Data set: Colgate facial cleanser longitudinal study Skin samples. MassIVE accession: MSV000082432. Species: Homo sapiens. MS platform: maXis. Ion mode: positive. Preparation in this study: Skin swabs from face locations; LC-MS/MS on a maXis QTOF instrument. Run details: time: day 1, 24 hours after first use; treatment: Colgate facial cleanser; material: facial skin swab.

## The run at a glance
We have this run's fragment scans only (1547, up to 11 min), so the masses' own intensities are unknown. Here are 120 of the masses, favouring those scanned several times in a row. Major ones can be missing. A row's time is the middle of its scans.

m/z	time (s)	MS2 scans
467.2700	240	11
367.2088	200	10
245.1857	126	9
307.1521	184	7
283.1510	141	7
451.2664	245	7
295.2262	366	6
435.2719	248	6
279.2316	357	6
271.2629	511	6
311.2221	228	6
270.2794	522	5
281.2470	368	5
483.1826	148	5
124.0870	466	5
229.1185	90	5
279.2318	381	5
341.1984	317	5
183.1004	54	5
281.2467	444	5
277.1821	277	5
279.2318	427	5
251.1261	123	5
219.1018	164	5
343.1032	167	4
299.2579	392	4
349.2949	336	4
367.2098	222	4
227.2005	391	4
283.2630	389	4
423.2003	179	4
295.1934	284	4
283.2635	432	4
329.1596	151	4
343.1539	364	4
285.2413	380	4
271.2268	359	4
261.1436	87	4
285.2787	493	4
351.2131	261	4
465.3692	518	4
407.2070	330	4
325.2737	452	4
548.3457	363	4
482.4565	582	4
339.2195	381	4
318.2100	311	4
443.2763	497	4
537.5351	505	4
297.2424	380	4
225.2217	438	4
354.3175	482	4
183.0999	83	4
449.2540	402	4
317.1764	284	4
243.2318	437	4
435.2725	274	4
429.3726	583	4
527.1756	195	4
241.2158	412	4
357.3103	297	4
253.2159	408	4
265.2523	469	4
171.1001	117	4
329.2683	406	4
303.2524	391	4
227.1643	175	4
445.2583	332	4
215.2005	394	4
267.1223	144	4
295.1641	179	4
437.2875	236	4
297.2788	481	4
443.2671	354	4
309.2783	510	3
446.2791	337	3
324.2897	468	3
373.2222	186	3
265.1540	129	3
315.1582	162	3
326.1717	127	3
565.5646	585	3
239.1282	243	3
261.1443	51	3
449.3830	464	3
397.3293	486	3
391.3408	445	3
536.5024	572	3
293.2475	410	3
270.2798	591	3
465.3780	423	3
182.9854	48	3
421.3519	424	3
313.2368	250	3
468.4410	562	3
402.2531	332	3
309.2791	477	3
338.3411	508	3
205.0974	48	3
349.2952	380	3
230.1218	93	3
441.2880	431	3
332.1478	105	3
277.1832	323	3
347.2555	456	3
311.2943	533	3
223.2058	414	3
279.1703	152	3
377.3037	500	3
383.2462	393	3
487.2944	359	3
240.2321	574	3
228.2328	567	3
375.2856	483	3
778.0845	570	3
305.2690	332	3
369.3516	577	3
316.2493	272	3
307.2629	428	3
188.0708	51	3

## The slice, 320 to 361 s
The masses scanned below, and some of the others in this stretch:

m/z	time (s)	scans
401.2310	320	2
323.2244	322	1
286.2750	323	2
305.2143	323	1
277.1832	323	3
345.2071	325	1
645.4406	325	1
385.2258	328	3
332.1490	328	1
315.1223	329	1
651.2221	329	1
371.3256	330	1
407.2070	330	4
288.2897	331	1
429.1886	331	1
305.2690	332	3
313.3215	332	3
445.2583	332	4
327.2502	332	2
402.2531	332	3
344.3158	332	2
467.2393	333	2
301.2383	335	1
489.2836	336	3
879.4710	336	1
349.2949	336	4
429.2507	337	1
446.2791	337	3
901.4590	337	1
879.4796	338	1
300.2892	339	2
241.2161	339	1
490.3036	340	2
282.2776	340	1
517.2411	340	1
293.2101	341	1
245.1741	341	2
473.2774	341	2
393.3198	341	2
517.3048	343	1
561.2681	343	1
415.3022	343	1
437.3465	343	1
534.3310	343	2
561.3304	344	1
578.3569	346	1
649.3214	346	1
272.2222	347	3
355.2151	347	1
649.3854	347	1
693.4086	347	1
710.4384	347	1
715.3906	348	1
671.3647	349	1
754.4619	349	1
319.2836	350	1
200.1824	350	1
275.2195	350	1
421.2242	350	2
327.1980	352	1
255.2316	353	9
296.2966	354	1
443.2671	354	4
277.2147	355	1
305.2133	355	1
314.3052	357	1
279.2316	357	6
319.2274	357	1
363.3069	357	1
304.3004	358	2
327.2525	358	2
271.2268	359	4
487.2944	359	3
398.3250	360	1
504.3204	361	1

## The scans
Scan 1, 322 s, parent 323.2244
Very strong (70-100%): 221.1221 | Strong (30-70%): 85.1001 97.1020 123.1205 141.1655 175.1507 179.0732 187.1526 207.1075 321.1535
Small ions: 97.1020 C7H13+, 85.1001 C6H13+.

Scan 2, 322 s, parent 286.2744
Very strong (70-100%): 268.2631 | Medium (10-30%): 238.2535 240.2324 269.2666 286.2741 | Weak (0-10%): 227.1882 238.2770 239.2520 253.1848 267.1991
[M+H]+ of C17H35NO2; a weak lead is 1-aminoheptadec-3-ene-1,2-diol, CCCCCCCCCCCCCC=CC(O)C(N)O or something close to it. Confidence 0.51.
Peaks:
- 238.2535 = C16H32N+ loss of CH4O2
- 240.2324 = C15H30NO+ loss of C2H6O
- 268.2631 = C17H34NO+ loss of H2O
- 286.2741 = C17H36NO2+ (precursor)

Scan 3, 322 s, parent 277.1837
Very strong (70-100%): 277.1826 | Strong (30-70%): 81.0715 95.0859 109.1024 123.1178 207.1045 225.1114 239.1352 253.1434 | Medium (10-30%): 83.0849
Ion formula probably C14H29O3S+. This scan alone may not settle the call.

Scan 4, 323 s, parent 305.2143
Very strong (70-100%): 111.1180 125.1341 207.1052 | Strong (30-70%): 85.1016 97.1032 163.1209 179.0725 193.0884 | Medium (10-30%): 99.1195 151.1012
Ion formula probably C16H33O3S+. This scan alone may not settle the call.

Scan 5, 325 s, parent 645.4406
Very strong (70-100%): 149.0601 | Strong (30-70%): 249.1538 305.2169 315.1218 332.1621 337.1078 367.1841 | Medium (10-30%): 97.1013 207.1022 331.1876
Ion formula probably C32H69O8S2+. This scan alone may not settle the call.

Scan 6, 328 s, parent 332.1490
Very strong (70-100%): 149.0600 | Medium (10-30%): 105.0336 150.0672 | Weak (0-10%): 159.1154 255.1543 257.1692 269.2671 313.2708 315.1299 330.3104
Ion formula probably C18H22NO5+. This scan alone may not settle the call. Confidence 0.88.
Peaks:
- 105.0336 = C7H5O+
- 149.0600 = C9H9O2+ loss of C9H13NO3
- 159.1154 = C12H15+ loss of C6H7NO5

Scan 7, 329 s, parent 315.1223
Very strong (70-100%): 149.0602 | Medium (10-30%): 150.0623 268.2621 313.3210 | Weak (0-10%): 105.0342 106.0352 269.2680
Likely Diethylene glycol dibenzoate, O=C(OCCOCCOC(=O)c1ccccc1)c1ccccc1 (C18H18O5, [M+H]+). This scan alone may not settle the call. Confidence 0.87.
Candidates for C18H18O5 [M+H]+, with the chance of each:
- Diethylene glycol dibenzoate, O=C(OCCOCCOC(=O)c1ccccc1)c1ccccc1 0.87
- none of these 0.13
Peaks:
- 105.0342 = C7H5O+ benzoyl
- 149.0602 = C9H9O2+ (*CCOC(=O)c1ccccc1)

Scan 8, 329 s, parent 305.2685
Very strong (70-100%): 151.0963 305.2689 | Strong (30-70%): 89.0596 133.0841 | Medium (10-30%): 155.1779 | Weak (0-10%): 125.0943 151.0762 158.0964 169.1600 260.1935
Ion C17H37O4+, likely [M+H]+ of C17H36O4; structure open. This scan alone may not settle the call. Confidence 0.80.
Candidates for C17H36O4 [M+H]+, with the chance of each:
- 2-[2-(2-undecoxyethoxy)ethoxy]ethanol, CCCCCCCCCCCOCCOCCOCCO 0.21
- 2-[2-[2-(3-methyldecoxy)ethoxy]ethoxy]ethanol, CCCCCCCC(C)CCOCCOCCOCCO 0.05
- 2-[2-[2-(2-methyldecoxy)ethoxy]ethoxy]ethanol, CCCCCCCCC(C)COCCOCCOCCO 0.03
- none of these 0.71
Peaks:
- 151.0963 = C6H15O4+ loss of C11H22
- 305.2689 = C17H37O4+ (precursor)

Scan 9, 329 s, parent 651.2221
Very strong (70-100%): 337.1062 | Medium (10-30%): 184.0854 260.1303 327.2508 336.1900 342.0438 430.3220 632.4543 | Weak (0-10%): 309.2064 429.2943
Ion formula probably C36H36NaO10+. This scan alone may not settle the call. Confidence 0.81.

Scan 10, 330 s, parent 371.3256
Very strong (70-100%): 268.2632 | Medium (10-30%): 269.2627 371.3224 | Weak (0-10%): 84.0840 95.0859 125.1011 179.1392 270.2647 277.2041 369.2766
Ion formula probably C21H43N2O3+. Confidence 0.77.
Peaks:
- 95.0859 = C7H11+
- 179.1392 = C7H19N2O3+ loss of C14H24
- 268.2632 = C17H34NO+ loss of C4H9NO2
- 371.3224 = C21H43N2O3+ (precursor)

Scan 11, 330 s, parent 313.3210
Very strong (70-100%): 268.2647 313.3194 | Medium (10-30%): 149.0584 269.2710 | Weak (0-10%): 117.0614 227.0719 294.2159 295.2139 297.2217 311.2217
Ion C19H41N2O+, likely [M+H]+ of C19H40N2O; structure open. This scan alone may not settle the call. Confidence 0.82.
Candidates for C19H40N2O [M+H]+, with the chance of each:
- N-[3-(dimethylamino)propyl]tetradecanamide, CCCCCCCCCCCCCC(=O)NCCCN(C)C 0.11
- none of these 0.89
Peaks:
- 268.2647 = C17H34NO+ loss of C2H7N
- 313.3194 = C19H41N2O+ (precursor)

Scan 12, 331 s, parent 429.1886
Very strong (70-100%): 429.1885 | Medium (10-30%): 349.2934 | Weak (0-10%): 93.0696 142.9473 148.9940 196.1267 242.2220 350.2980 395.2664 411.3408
Ion formula probably C22H30NaO7+. This scan alone may not settle the call.

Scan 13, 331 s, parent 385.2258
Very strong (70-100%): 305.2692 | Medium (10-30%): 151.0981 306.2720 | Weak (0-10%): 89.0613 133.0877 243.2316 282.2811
[M+H]+ of C17H36O7S; a weak lead is 2-[2-(2-undecoxyethoxy)ethoxy]ethyl hydrogen sulfate, CCCCCCCCCCCOCCOCCOCCOS(=O)(=O)O or something close to it. Confidence 0.59. Likely class: Organic sulfuric acids and derivatives. This scan alone may not settle the call.
Peaks:
- 305.2692 = C17H37O4+ loss of SO3

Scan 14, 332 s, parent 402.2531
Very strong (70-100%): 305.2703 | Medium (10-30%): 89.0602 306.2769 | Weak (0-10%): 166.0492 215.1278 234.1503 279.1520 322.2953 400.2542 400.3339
Appears at about the same time as scan 13, and the two masses fit one molecule, C17H36O7S, as [M+H]+ there and [M+NH4]+ here. So this ion is probably C17H40NO7S+.
Candidates for C17H36O7S [M+NH4]+, with the chance of each:
- 2-[2-(2-undecoxyethoxy)ethoxy]ethyl hydrogen sulfate, CCCCCCCCCCCOCCOCCOCCOS(=O)(=O)O 0.47
- none of these 0.53
Peaks:
- 89.0602 = C4H9O2+
- 215.1278 = C11H19O4+
- 305.2703 = C17H37O4+ loss of H3NO3S

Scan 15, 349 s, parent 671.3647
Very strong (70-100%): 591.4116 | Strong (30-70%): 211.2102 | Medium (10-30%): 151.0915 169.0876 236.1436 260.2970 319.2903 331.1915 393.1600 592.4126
Ion formula probably C29H60NaO13S+. Another ion of the same compound would help confirm this.

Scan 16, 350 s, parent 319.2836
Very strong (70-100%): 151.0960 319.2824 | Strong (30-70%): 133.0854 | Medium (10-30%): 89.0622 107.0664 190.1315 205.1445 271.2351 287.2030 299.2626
Ion C18H39O4+, likely [M+H]+ of C18H38O4; structure open. This scan alone may not settle the call. Confidence 0.89.
Peaks:
- 151.0960 = C6H15O4+ loss of C12H24
- 205.1445 = C10H21O4+ loss of C8H18
- 319.2824 = C18H39O4+ (precursor)

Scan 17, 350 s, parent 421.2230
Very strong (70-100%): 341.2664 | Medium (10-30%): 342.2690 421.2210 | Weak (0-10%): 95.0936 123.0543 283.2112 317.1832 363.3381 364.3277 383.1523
Ion C18H38NaO7S+, likely [M+Na]+ of C18H38O7S; structure open. Confidence 0.90. Likely class: Organic sulfuric acids and derivatives. This scan alone may not settle the call.
Candidates for C18H38O7S [M+Na]+, with the chance of each:
- 2-[2-(2-dodecoxyethoxy)ethoxy]ethyl hydrogen sulfate, CCCCCCCCCCCCOCCOCCOCCOS(=O)(=O)O 0.37
- none of these 0.63
Peaks:
- 341.2664 = C18H38NaO4+ loss of SO3
- 421.2210 = C18H38NaO7S+ (precursor)

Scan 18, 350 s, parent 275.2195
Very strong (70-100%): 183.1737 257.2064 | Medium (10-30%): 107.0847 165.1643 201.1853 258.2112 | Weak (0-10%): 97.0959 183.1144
Likely the lipid MG 12:0 (C15H30O4, [M+H]+). Confidence 0.89.
Peaks:
- 107.0847 = C8H11+
- 165.1643 = C12H21+
- 183.1737 = C12H23O+ loss of C3H8O3
- 201.1853 = C12H25O2+ loss of C3H6O2

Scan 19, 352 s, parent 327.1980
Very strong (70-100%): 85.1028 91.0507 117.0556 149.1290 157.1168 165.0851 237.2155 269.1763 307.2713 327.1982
Ion formula probably C18H31O3S+. This scan alone may not settle the call. Much of the strong signal is not assigned to this ion.

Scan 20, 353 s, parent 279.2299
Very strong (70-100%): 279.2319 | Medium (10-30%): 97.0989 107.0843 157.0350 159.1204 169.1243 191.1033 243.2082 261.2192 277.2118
Composition C18H31O2+; not identified further. This scan alone may not settle the call.

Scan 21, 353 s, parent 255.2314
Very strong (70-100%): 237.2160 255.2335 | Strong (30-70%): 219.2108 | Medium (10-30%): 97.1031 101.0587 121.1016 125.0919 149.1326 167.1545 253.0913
Ion C16H31O2+, likely [M+H]+ of C16H30O2; structure open. Much of the strong signal is not assigned to this ion.

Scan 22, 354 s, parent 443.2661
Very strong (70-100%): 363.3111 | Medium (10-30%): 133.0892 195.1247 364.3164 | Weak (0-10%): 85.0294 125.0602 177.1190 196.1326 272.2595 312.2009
[M+H]+ of C20H42O8S; a weak lead is CCCCCCCCCCCCOCCOCCOCCOCCOS(=O)(=O)O or something close to it. This scan alone may not settle the call. Confidence 0.53.
Peaks:
- 85.0294 = C4H5O2+
- 125.0602 = C7H9O2+
- 363.3111 = C20H43O5+ loss of SO3

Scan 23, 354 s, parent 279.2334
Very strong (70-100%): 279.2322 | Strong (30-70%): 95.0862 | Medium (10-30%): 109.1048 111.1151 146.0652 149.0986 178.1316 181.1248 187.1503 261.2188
Composition C18H31O2+; not identified further. This scan alone may not settle the call.

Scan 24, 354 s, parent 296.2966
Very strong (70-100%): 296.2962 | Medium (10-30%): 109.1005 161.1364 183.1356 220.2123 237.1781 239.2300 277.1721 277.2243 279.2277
Ion formula probably C19H38NO+. This scan alone may not settle the call. Much of the strong signal is not assigned to this ion.

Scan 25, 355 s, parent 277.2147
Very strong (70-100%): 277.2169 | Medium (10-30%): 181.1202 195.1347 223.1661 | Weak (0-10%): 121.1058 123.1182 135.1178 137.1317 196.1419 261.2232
Unassigned.

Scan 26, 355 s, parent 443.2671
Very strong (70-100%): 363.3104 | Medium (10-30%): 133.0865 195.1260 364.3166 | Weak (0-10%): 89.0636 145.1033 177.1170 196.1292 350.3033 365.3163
Ion formula probably C20H43O8S+. This scan alone may not settle the call. Confidence 0.71.
Candidates for C20H42O8S [M+H]+, with the chance of each:
- CCCCCCCCCCCCOCCOCCOCCOCCOS(=O)(=O)O 0.24
- CCCCCCCCCCOCCOCCOCCOCCCCOS(=O)(=O)O 0.04
- none of these 0.72
Peaks:
- 133.0865 = C6H13O3+
- 145.1033 = C8H17S+
- 363.3104 = C20H43O5+ loss of SO3

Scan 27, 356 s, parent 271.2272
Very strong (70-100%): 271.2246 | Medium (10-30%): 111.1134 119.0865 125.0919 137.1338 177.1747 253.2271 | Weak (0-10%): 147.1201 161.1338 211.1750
Composition C16H31O3+; not identified further. This scan alone may not settle the call.

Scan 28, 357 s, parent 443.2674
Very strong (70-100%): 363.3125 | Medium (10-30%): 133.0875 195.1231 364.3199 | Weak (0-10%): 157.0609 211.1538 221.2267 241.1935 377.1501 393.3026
Likely CCCCCCCCCCCCOCCOCCOCCOCCOS(=O)(=O)O or a close isomer (C20H42O8S, [M+H]+). Confidence 0.71. Likely class: Organic sulfuric acids and derivatives. This scan alone may not settle the call.
Peaks:
- 195.1231 = C8H19O5+
- 221.2267 = C16H29+
- 241.1935 = C18H25+
- 363.3125 = C20H43O5+ loss of SO3

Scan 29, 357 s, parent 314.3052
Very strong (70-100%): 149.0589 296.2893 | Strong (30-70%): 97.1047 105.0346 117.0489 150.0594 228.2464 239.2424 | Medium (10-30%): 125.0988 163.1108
Ion formula probably C19H40NO2+. Much of the strong signal is not assigned to this ion.

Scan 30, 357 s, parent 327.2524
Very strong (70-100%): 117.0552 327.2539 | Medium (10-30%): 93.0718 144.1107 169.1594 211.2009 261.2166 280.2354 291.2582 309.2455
Ion formula probably C19H35O4+.

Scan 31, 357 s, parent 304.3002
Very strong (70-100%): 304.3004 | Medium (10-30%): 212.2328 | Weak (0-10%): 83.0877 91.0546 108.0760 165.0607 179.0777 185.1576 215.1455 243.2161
Ion formula probably C21H38N+.

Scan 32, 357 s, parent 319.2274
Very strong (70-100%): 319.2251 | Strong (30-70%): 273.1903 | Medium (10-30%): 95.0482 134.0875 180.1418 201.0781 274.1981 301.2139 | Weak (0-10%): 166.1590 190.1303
Ion formula probably C20H31O3+. This scan alone may not settle the call.

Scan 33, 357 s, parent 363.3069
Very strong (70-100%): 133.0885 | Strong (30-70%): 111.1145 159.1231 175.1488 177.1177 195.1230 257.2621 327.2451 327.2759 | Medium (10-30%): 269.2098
Composition C20H43O5+; not identified further. This scan alone may not settle the call. Much of the strong signal is not assigned to this ion.

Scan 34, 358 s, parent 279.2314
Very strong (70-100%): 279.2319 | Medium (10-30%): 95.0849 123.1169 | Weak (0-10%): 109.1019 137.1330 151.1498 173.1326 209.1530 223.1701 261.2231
Composition C18H31O2+; not identified further. Confidence 1.00.
Peaks:
- 95.0849 = C7H11+ loss of C11H20O2
- 109.1019 = C8H13+ loss of C10H18O2
- 123.1169 = C9H15+ loss of C9H16O2
- 137.1330 = C10H17+ loss of C8H14O2
- 209.1530 = C13H21O2+ loss of C5H10
- 223.1701 = C14H23O2+ loss of C4H8
- 261.2231 = C18H29O+ loss of H2O
- 279.2319 = C18H31O2+ (precursor)

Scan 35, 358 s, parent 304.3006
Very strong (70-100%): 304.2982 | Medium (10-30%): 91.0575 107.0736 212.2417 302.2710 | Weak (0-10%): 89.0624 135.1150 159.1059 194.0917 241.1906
Ion formula probably C21H38N+.

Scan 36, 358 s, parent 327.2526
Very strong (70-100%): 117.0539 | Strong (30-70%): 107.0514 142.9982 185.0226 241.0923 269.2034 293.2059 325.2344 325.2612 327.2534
Ion formula probably C19H35O4+. This scan alone may not settle the call.

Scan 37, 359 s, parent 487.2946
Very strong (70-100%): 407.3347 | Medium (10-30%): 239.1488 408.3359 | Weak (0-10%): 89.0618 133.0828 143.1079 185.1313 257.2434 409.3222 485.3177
Ion formula probably C30H44ClO3+. This scan alone may not settle the call.

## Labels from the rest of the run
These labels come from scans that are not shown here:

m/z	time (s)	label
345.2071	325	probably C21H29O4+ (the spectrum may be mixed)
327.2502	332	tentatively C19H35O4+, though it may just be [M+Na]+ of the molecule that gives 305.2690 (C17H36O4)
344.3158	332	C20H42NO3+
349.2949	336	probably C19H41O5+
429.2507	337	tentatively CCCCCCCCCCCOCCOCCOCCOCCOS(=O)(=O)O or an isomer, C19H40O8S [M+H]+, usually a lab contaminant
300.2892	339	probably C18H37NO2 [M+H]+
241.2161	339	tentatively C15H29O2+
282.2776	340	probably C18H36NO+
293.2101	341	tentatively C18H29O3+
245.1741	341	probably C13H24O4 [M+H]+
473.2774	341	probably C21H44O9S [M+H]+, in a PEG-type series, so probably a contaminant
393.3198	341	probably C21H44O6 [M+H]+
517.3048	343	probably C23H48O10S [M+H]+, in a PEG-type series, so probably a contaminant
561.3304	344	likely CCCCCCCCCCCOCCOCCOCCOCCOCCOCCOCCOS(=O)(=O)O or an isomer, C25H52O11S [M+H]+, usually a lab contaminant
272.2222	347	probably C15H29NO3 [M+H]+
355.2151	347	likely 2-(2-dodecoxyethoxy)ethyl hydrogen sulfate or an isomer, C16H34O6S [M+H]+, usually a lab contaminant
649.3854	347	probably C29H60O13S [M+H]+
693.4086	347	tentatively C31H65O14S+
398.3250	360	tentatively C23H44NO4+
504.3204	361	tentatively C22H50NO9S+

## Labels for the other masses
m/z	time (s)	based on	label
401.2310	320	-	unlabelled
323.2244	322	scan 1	unlabelled
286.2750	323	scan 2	tentatively 1-aminoheptadec-3-ene-1,2-diol or an isomer, C17H35NO2 [M+H]+
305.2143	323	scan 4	tentatively C16H33O3S+
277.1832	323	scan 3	tentatively C14H29O3S+
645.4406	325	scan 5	tentatively C32H69O8S2+
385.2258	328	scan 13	tentatively 2-[2-(2-undecoxyethoxy)ethoxy]ethyl hydrogen sulfate or an isomer, C17H36O7S [M+H]+, usually a lab contaminant
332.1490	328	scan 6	tentatively C18H22NO5+
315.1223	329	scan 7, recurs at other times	likely Diethylene glycol dibenzoate, C18H18O5 [M+H]+, usually a lab contaminant (perhaps background, or a peak's tail)
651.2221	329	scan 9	tentatively C36H36NaO10+
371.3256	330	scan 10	tentatively C21H43N2O3+
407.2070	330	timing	probably [M+Na]+ of the molecule that gives 385.2258 (C17H36O7S), usually a lab contaminant
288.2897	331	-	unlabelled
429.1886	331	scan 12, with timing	tentatively C22H30NaO7+, though it may just be [M+2Na-H]+ of the molecule that gives 385.2258 (C17H36O7S), usually a lab contaminant
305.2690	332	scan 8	probably C17H36O4 [M+H]+
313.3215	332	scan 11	probably C19H40N2O [M+H]+
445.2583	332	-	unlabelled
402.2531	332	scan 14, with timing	probably [M+NH4]+ of the molecule that gives 385.2258 (C17H36O7S), usually a lab contaminant
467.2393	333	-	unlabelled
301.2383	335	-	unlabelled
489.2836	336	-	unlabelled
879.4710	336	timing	probably [2M+Na]+ of the molecule that gives 429.2507 (tentatively CCCCCCCCCCCOCCOCCOCCOCCOS(=O)(=O)O or an isomer), usually a lab contaminant
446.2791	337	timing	probably [M+NH4]+ of the molecule that gives 429.2507 (tentatively CCCCCCCCCCCOCCOCCOCCOCCOS(=O)(=O)O or an isomer), usually a lab contaminant
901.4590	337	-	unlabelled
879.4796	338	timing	probably [2M+Na]+ of the molecule that gives 429.2507 (tentatively CCCCCCCCCCCOCCOCCOCCOCCOS(=O)(=O)O or an isomer), usually a lab contaminant
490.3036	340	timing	probably [M+NH4]+ of the molecule that gives 473.2774 (C21H44O9S), in a PEG-type series, so probably a contaminant
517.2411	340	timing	probably [M+2Na-H]+ of the molecule that gives 473.2774 (C21H44O9S), in a PEG-type series, so probably a contaminant
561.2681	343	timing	probably [M+2Na-H]+ of the molecule that gives 517.3048 (C23H48O10S), in a PEG-type series, so probably a contaminant
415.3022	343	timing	probably [M+Na]+ of the molecule that gives 393.3198 (C21H44O6)
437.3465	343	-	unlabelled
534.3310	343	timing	probably [M+NH4]+ of the molecule that gives 517.3048 (C23H48O10S), in a PEG-type series, so probably a contaminant
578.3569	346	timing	probably [M+NH4]+ of the molecule that gives 561.3304 (likely CCCCCCCCCCCOCCOCCOCCOCCOCCOCCOCCOS(=O)(=O)O or an isomer), usually a lab contaminant
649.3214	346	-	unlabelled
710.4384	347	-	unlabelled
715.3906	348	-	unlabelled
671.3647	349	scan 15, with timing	probably [M+Na]+ of the molecule that gives 649.3854 (C29H60O13S)
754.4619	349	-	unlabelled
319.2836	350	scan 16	probably C18H38O4 [M+H]+
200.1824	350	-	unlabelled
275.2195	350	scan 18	likely MG 12:0, C15H30O4 [M+H]+
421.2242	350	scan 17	probably C18H38O7S [M+Na]+
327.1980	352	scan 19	tentatively C18H31O3S+ (the spectrum may be mixed)
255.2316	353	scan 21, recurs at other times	probably C16H30O2 [M+H]+ (the spectrum may be mixed) (perhaps background, or a peak's tail)
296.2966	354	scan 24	tentatively C19H38NO+ (the spectrum may be mixed)
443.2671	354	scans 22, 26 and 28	likely CCCCCCCCCCCCOCCOCCOCCOCCOS(=O)(=O)O or an isomer, C20H42O8S [M+H]+, usually a lab contaminant
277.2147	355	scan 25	unlabelled
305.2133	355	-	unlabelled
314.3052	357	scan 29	tentatively C19H40NO2+ (the spectrum may be mixed)
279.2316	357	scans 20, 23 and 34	probably C18H31O2+
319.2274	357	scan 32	tentatively C20H31O3+
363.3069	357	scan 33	probably C20H43O5+ (the spectrum may be mixed)
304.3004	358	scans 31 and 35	tentatively C21H38N+
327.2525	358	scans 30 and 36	tentatively C19H35O4+
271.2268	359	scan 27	probably C16H31O3+
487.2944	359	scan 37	tentatively C30H44ClO3+

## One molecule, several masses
- At 328 s, 3 masses probably come from one molecule, tentatively 2-[2-(2-undecoxyethoxy)ethoxy]ethyl hydrogen sulfate or an isomer (C17H36O7S), usually a lab contaminant: 385.2258 [M+H]+, 407.2070 [M+Na]+ and 402.2531 [M+NH4]+.
- At 337 s, 4 masses probably come from one molecule, tentatively CCCCCCCCCCCOCCOCCOCCOCCOS(=O)(=O)O or an isomer (C19H40O8S), usually a lab contaminant: 429.2507 [M+H]+, 446.2791 [M+NH4]+, 879.4710 [2M+Na]+ and 879.4796 [2M+Na]+.
- At 341 s, 3 masses probably come from one molecule, C21H44O9S, in a PEG-type series, so probably a contaminant: 473.2774 [M+H]+, 490.3036 [M+NH4]+ and 517.2411 [M+2Na-H]+.
- At 341 s, 2 masses probably come from one molecule, C21H44O6: 393.3198 [M+H]+ and 415.3022 [M+Na]+.
- At 343 s, 3 masses probably come from one molecule, C23H48O10S, in a PEG-type series, so probably a contaminant: 517.3048 [M+H]+, 534.3310 [M+NH4]+ and 561.2681 [M+2Na-H]+.
- At 344 s, 2 masses probably come from one molecule, likely CCCCCCCCCCCOCCOCCOCCOCCOCCOCCOCCOS(=O)(=O)O or an isomer (C25H52O11S), usually a lab contaminant: 561.3304 [M+H]+ and 578.3569 [M+NH4]+.
- At 347 s, 2 masses probably come from one molecule, C29H60O13S: 649.3854 [M+H]+ and 671.3647 [M+Na]+.